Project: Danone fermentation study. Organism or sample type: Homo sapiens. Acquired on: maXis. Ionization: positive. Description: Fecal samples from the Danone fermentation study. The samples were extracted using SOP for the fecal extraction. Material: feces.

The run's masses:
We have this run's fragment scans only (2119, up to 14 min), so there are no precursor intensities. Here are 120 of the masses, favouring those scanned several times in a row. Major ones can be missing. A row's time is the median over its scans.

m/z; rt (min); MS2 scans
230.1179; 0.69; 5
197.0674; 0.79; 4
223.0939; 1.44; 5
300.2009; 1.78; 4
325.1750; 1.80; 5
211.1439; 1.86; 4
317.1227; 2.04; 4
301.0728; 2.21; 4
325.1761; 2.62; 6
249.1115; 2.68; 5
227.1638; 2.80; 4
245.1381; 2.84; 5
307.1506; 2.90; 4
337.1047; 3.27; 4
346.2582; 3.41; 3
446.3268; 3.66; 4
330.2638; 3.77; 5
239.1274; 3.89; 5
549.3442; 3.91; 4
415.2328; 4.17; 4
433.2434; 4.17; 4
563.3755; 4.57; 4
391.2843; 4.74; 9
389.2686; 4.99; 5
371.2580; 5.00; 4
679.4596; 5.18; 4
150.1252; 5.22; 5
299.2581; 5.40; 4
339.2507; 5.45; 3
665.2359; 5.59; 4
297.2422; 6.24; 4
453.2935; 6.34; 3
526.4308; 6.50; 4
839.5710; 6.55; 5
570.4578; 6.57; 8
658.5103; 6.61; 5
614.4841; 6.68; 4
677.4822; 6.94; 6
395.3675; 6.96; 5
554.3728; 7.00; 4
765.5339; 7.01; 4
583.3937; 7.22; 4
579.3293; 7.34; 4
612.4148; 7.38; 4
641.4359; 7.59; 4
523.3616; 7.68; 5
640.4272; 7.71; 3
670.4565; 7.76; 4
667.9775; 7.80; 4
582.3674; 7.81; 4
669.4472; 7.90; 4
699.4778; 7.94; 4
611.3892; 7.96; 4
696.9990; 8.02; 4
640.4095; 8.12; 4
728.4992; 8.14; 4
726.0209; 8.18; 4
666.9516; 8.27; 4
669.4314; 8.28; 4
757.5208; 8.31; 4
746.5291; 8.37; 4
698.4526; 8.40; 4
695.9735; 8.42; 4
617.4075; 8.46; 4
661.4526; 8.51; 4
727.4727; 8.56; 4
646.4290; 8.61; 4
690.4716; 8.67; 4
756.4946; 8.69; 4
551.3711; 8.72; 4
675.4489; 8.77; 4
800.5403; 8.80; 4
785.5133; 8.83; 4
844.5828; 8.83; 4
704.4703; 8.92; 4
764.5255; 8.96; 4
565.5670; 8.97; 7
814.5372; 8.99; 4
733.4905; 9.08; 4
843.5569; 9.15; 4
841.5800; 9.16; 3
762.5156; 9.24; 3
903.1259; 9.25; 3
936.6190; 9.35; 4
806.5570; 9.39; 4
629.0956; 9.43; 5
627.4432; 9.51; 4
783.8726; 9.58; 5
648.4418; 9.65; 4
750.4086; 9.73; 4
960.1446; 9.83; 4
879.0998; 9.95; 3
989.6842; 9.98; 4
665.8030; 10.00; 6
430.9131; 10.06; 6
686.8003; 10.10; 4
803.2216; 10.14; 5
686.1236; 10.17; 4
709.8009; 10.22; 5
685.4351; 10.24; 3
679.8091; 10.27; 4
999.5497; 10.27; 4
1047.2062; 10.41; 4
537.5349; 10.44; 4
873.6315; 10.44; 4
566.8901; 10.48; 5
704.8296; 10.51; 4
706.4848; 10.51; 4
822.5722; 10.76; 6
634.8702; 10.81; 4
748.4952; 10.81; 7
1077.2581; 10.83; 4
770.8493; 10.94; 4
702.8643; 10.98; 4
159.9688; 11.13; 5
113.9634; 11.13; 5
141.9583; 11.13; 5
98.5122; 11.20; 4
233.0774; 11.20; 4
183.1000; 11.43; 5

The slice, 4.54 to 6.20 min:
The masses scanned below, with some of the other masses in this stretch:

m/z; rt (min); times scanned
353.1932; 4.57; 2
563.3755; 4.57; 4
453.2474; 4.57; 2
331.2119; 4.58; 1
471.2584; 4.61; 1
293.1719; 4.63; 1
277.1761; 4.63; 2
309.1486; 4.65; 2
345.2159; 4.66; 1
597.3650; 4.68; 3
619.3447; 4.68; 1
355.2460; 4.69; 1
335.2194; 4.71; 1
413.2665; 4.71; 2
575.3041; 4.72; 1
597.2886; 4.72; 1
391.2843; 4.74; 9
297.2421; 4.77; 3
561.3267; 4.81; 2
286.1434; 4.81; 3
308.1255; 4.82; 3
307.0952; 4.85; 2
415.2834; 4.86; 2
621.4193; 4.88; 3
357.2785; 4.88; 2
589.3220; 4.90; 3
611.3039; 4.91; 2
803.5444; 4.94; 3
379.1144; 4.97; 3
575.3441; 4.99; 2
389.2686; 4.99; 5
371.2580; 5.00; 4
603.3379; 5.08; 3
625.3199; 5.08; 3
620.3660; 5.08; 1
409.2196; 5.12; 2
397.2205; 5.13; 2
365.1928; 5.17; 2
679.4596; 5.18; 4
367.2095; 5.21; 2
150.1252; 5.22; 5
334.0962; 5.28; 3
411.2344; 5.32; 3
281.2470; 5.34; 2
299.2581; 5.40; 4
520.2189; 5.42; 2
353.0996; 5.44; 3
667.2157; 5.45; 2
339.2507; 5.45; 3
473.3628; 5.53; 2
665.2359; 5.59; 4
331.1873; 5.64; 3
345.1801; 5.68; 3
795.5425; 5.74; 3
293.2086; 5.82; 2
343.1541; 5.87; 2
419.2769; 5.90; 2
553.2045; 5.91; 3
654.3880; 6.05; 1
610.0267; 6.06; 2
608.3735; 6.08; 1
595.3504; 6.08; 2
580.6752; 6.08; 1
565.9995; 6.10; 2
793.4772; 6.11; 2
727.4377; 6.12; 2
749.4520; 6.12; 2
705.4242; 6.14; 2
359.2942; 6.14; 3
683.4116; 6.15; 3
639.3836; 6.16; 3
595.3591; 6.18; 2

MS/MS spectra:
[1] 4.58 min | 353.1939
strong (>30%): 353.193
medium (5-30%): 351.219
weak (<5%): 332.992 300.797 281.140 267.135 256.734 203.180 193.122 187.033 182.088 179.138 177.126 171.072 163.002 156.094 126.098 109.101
Ion formula probably C17H30NaO6+. Another ion of the same compound would help confirm this.

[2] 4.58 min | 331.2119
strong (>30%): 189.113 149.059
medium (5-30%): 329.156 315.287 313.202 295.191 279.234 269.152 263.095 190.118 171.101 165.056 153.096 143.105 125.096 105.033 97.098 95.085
Ion formula probably C17H31O6+. (p = 0.70).
Assigned peaks:
  295.191 C17H27O4+ loss of 2 H2O
  189.113 C9H17O4+ loss of C8H14O2
  171.101 C9H15O3+ loss of C8H16O3
  149.059 C9H9O2+
  125.096 C8H13O+
  105.033 C7H5O+
  95.085 C7H11+
Structure candidates for C17H30O6 [M+H]+, most likely first:
  O=C(O)CCCCCCCOC(=O)CCCCCCCC(=O)O (in silico) (10%)
  something else (90%)

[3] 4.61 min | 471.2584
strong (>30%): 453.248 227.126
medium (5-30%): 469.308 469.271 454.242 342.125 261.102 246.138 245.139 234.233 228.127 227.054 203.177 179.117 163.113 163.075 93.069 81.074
Ion formula probably C24H39O9+. (p = 0.86).
Assigned peaks:
  453.248 C24H37O8+ loss of H2O
  245.139 C12H21O5+
  227.126 C12H19O4+
  227.054 C10H11O6+
  163.075 C10H11O2+

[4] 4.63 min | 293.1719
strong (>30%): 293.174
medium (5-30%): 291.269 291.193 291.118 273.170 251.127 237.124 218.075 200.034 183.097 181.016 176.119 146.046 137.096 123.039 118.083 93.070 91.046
Ion formula probably C15H26NaO4+. This scan alone may not settle the call.

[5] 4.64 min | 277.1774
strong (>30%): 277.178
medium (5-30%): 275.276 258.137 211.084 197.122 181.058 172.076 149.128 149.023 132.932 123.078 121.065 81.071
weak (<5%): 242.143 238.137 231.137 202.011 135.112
Ion formula probably C15H26NaO3+. This scan alone may not settle the call.

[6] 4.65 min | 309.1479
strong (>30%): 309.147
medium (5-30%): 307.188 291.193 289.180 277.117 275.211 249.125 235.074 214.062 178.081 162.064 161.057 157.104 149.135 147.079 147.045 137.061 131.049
Ion formula probably C20H21O3+. This scan alone may not settle the call.

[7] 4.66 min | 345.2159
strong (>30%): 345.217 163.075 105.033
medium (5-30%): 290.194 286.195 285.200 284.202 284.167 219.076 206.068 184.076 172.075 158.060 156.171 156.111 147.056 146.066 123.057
Likely formula C20H28N2O3 ([M+H]+, ion C20H29N2O3+). This scan alone may not settle the call. (p = 0.79).
Assigned peaks:
  345.217 C20H29N2O3+ (precursor)
  219.076 C11H11N2O3+ loss of C9H18
  206.068 C10H10N2O3+•
  184.076 C12H10NO+ loss of C8H19NO2
  172.075 C11H10NO+ loss of C9H19NO2
  163.075 C10H11O2+ loss of C10H18N2O
  158.060 C10H8NO+ loss of C10H21NO2
  147.056 C8H7N2O+ loss of C12H22O2
  105.033 C7H5O+

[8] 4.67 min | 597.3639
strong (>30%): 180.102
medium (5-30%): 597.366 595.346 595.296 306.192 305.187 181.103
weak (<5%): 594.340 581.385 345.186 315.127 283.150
Tentatively Stercobilinogen, CCC1C(=O)NC(Cc2[nH]c(Cc3[nH]c(CC4NC(=O)C(C)C4CC)c(C)c3CCC(=O)O)c(CCC(=O)O)c2C)C1C (C33H48N4O6, [M+H]+). (p = 0.69).
Assigned peaks:
  597.366 C33H49N4O6+ (precursor)
  180.102 C10H14NO2+
Structure candidates for C33H48N4O6 [M+H]+, most likely first:
  Stercobilinogen, CCC1C(=O)NC(Cc2[nH]c(Cc3[nH]c(CC4NC(=O)C(C)C4CC)c(C)c3CCC(=O)O)c(CCC(=O)O)c2C)C1C (69%)
  something else (31%)

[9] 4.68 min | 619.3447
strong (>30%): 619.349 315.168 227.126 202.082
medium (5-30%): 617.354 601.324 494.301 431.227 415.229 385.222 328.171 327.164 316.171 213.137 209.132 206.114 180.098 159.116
Elutes with scan 8, and together they fit one molecule, C33H48N4O6, as [M+H]+ there and [M+Na]+ here. Tentatively Stercobilinogen, CCC1C(=O)NC(Cc2[nH]c(Cc3[nH]c(CC4NC(=O)C(C)C4CC)c(C)c3CCC(=O)O)c(CCC(=O)O)c2C)C1C (C33H48N4O6, [M+Na]+). This scan alone may not settle the call. (p = 0.69).
Assigned peaks:
  619.349 C33H48N4NaO6+ (precursor)
  415.229 C20H32N4NaO4+
  385.222 C21H29N4O3+
  327.164 C12H24N4NaO5+
  315.168 C16H24N2NaO3+
  213.137 C12H18N2Na+
  209.132 C16H17+
  206.114 C7H16N3O4+
  202.082 C7H12N3O4+
  180.098 C5H14N3O4+
Structure candidates for C33H48N4O6 [M+Na]+, most likely first:
  Stercobilinogen, CCC1C(=O)NC(Cc2[nH]c(Cc3[nH]c(CC4NC(=O)C(C)C4CC)c(C)c3CCC(=O)O)c(CCC(=O)O)c2C)C1C (69%)
  something else (31%)

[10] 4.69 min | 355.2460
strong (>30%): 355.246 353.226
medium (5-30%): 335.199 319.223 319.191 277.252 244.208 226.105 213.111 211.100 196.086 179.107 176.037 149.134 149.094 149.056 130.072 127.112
Ion formula probably C18H36NaO5+. Another ion of the same compound would help confirm this.

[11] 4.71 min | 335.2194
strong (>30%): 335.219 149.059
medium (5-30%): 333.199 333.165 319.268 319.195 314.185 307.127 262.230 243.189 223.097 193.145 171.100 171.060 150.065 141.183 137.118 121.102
Ion formula probably C18H32NaO4+. This scan alone may not settle the call.

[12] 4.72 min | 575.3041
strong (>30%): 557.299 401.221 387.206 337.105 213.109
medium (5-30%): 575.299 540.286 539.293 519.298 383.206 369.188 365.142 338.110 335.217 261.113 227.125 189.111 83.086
Ion formula probably C28H47O12+. This scan alone may not settle the call. Some main peaks are unassigned, so the spectrum may be mixed.

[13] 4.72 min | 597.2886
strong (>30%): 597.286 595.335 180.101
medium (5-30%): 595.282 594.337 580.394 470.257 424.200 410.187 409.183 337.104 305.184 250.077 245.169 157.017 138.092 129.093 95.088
Composition C28H46NaO12+; not identified further. Another ion of the same compound would help confirm this.

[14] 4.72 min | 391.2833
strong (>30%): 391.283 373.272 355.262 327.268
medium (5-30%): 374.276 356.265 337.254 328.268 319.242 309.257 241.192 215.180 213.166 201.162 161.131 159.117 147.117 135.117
Composition C24H39O4+; not identified further. (p = 1.00).
Assigned peaks:
  391.283 C24H39O4+ (precursor)
  355.262 C24H35O2+ loss of 2 H2O
  327.268 C23H35O+ loss of CH2O2 + H2O
  319.242 C24H31+
  309.257 C23H33+
  215.180 C16H23+ loss of C8H16O4
  161.131 C12H17+
  159.117 C12H15+
  147.117 C11H15+
  135.117 C10H15+

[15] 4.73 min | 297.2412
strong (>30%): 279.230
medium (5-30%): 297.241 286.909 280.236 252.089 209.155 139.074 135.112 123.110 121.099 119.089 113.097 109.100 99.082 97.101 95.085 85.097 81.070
Ion formula probably C18H33O3+.

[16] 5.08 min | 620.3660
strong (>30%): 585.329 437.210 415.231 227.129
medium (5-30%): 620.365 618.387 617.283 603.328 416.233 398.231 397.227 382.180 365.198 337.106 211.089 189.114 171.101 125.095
Composition C30H54NO12+; not identified further.

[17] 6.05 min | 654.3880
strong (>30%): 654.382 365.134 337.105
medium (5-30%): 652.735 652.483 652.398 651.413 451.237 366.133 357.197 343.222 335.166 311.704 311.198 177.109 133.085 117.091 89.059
Fragments with one fitting formula: 117.091 C6H13O2+, 89.059 C4H9O2+. Commonly read as 89.059 (polyethylene glycol unit), though other structures fit.

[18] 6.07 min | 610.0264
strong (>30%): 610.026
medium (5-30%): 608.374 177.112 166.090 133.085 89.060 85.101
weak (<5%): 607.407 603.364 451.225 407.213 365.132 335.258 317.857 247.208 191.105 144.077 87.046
Fragments with one fitting formula: 89.060 C4H9O2+, 85.101 C6H13+. Commonly read as 89.060 (polyethylene glycol unit), though other structures fit.

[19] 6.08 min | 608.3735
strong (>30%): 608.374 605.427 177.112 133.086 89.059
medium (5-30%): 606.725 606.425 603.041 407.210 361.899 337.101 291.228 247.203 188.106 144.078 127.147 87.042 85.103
Fragments with one fitting formula: 133.086 C6H13O3+, 89.059 C4H9O2+. Commonly read as 133.086 (polyethylene glycol unit), 89.059 (polyethylene glycol unit), though other structures fit.

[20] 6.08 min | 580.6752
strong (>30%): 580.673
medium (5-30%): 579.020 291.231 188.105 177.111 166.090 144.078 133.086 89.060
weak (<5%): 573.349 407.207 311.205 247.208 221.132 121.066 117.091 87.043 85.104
Fragments with one fitting formula: 133.086 C6H13O3+, 117.091 C6H13O2+, 89.060 C4H9O2+. Commonly read as 133.086 (polyethylene glycol unit), 89.060 (polyethylene glycol unit), though other structures fit.

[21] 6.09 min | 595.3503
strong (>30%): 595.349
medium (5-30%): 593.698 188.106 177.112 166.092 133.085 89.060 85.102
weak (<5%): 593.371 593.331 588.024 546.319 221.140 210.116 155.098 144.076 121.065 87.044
Fragments with one fitting formula: 121.065 C8H9O+, 89.060 C4H9O2+, 87.044 C4H7O2+, 85.102 C6H13+. Commonly read as 89.060 (polyethylene glycol unit), though other structures fit.

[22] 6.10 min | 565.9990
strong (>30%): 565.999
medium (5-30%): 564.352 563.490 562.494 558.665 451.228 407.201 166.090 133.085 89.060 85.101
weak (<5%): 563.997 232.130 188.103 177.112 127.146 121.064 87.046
Fragments with one fitting formula: 89.060 C4H9O2+, 85.101 C6H13+. Commonly read as 89.060 (polyethylene glycol unit), though other structures fit.

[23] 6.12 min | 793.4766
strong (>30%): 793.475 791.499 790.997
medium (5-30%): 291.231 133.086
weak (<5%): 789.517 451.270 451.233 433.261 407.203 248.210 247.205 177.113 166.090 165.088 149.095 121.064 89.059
Fragments with one fitting formula: 133.086 C6H13O3+, 89.059 C4H9O2+. Commonly read as 133.086 (polyethylene glycol unit), though other structures fit.

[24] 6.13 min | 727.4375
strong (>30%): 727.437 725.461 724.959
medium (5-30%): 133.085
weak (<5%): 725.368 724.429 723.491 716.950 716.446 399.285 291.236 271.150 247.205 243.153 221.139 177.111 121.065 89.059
Fragments with one fitting formula: 133.085 C6H13O3+, 89.059 C4H9O2+. Commonly read as 133.085 (polyethylene glycol unit), though other structures fit.

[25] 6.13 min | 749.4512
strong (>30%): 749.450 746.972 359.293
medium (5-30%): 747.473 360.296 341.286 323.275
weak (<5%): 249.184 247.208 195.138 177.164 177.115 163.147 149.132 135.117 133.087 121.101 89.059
Fragments with one fitting formula: 163.147 C12H19+, 149.132 C11H17+, 135.117 C10H15+.

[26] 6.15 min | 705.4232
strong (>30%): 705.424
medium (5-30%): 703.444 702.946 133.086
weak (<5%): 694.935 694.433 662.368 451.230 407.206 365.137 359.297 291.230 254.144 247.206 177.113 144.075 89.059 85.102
Fragments with one fitting formula: 133.086 C6H13O3+, 89.059 C4H9O2+. Commonly read as 133.086 (polyethylene glycol unit), 89.059 (polyethylene glycol unit), though other structures fit.

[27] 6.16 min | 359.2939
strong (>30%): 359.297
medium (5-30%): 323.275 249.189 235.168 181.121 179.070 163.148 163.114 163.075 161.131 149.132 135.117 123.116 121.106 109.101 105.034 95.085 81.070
Ranked ion formulas (unconfirmed): C24H39O2+ 0.54. Assuming C24H39O2+: assigned ions: 235.168 C15H23O2+, 163.148 C12H19+, 163.075 C10H11O2+, 149.132 C11H17+, 135.117 C10H15+, 123.116 C9H15+, 109.101 C8H13+, 95.085 C7H11+, 81.070 C6H9+.

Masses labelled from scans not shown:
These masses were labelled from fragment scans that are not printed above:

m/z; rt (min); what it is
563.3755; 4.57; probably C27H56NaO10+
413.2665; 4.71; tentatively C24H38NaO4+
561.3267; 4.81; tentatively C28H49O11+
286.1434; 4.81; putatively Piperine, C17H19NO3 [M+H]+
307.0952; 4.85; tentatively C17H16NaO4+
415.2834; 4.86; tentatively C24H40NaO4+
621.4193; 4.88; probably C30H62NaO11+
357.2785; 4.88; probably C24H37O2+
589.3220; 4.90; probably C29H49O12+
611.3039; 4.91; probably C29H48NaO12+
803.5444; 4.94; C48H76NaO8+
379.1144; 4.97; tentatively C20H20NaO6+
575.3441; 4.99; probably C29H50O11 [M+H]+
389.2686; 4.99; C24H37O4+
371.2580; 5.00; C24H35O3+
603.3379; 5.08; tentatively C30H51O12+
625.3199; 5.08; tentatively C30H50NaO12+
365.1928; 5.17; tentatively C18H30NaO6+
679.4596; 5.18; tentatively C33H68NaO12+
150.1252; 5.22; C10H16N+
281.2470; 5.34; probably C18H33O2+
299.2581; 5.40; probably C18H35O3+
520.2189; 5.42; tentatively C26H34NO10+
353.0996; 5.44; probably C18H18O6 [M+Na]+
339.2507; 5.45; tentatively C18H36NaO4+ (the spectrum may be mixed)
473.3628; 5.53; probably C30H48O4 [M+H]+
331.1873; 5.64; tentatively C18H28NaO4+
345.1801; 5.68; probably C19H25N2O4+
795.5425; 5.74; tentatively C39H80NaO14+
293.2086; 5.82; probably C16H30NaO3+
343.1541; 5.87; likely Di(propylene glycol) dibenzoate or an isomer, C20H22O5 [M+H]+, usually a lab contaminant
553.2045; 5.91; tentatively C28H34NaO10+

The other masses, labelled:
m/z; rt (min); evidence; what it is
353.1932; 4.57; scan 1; tentatively C17H30NaO6+
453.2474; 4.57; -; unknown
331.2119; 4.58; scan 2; tentatively C17H31O6+
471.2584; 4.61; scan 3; tentatively C24H39O9+
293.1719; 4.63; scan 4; tentatively C15H26NaO4+
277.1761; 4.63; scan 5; tentatively C15H26NaO3+
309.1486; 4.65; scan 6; tentatively C20H21O3+
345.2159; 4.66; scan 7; probably C20H28N2O3 [M+H]+
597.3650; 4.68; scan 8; tentatively Stercobilinogen, C33H48N4O6 [M+H]+
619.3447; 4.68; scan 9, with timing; probably [M+Na]+ of the molecule that gives 597.3650 (tentatively Stercobilinogen)
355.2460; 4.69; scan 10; tentatively C18H36NaO5+
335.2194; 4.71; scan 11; tentatively C18H32NaO4+
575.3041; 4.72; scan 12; tentatively C28H47O12+ (the spectrum may be mixed)
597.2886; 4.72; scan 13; probably C28H46NaO12+
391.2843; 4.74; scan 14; C24H39O4+
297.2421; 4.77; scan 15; tentatively C18H33O3+
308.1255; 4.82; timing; probably [M+Na]+ of the molecule that gives 286.1434 (putatively Piperine)
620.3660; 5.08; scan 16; probably C30H54NO12+
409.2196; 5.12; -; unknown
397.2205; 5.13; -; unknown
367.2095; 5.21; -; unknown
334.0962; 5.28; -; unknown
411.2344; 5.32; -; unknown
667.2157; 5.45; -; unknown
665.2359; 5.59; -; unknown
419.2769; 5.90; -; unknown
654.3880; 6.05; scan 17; unknown
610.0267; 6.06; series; likely a PEG-type polymer or detergent, one of a series 44.026 Da apart in neutral mass
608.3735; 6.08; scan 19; unknown
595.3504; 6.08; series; likely a PEG-type polymer or detergent, one of a series 44.026 Da apart in neutral mass
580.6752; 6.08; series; likely a PEG-type polymer or detergent, one of a series 44.026 Da apart in neutral mass
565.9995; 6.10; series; likely a PEG-type polymer or detergent, one of a series 44.026 Da apart in neutral mass
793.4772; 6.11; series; likely a PEG-type polymer or detergent, one of a series 44.026 Da apart in neutral mass
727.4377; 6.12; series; likely a PEG-type polymer or detergent, one of a series 44.026 Da apart in neutral mass
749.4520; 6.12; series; likely a PEG-type polymer or detergent, one of a series 44.026 Da apart in neutral mass
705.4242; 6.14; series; likely a PEG-type polymer or detergent, one of a series 44.026 Da apart in neutral mass
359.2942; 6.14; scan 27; unknown
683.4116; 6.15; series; likely a PEG-type polymer or detergent, one of a series 44.026 Da apart in neutral mass
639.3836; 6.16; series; likely a PEG-type polymer or detergent, one of a series 44.026 Da apart in neutral mass
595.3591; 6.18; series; likely a PEG-type polymer or detergent, one of a series 44.026 Da apart in neutral mass

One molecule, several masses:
- At 4.68 min, 2 masses probably come from one molecule, tentatively Stercobilinogen (C33H48N4O6): 597.3650 [M+H]+ and 619.3447 [M+Na]+.
- At 4.81 min, 2 masses probably come from one molecule, putatively Piperine (C17H19NO3): 286.1434 [M+H]+ and 308.1255 [M+Na]+.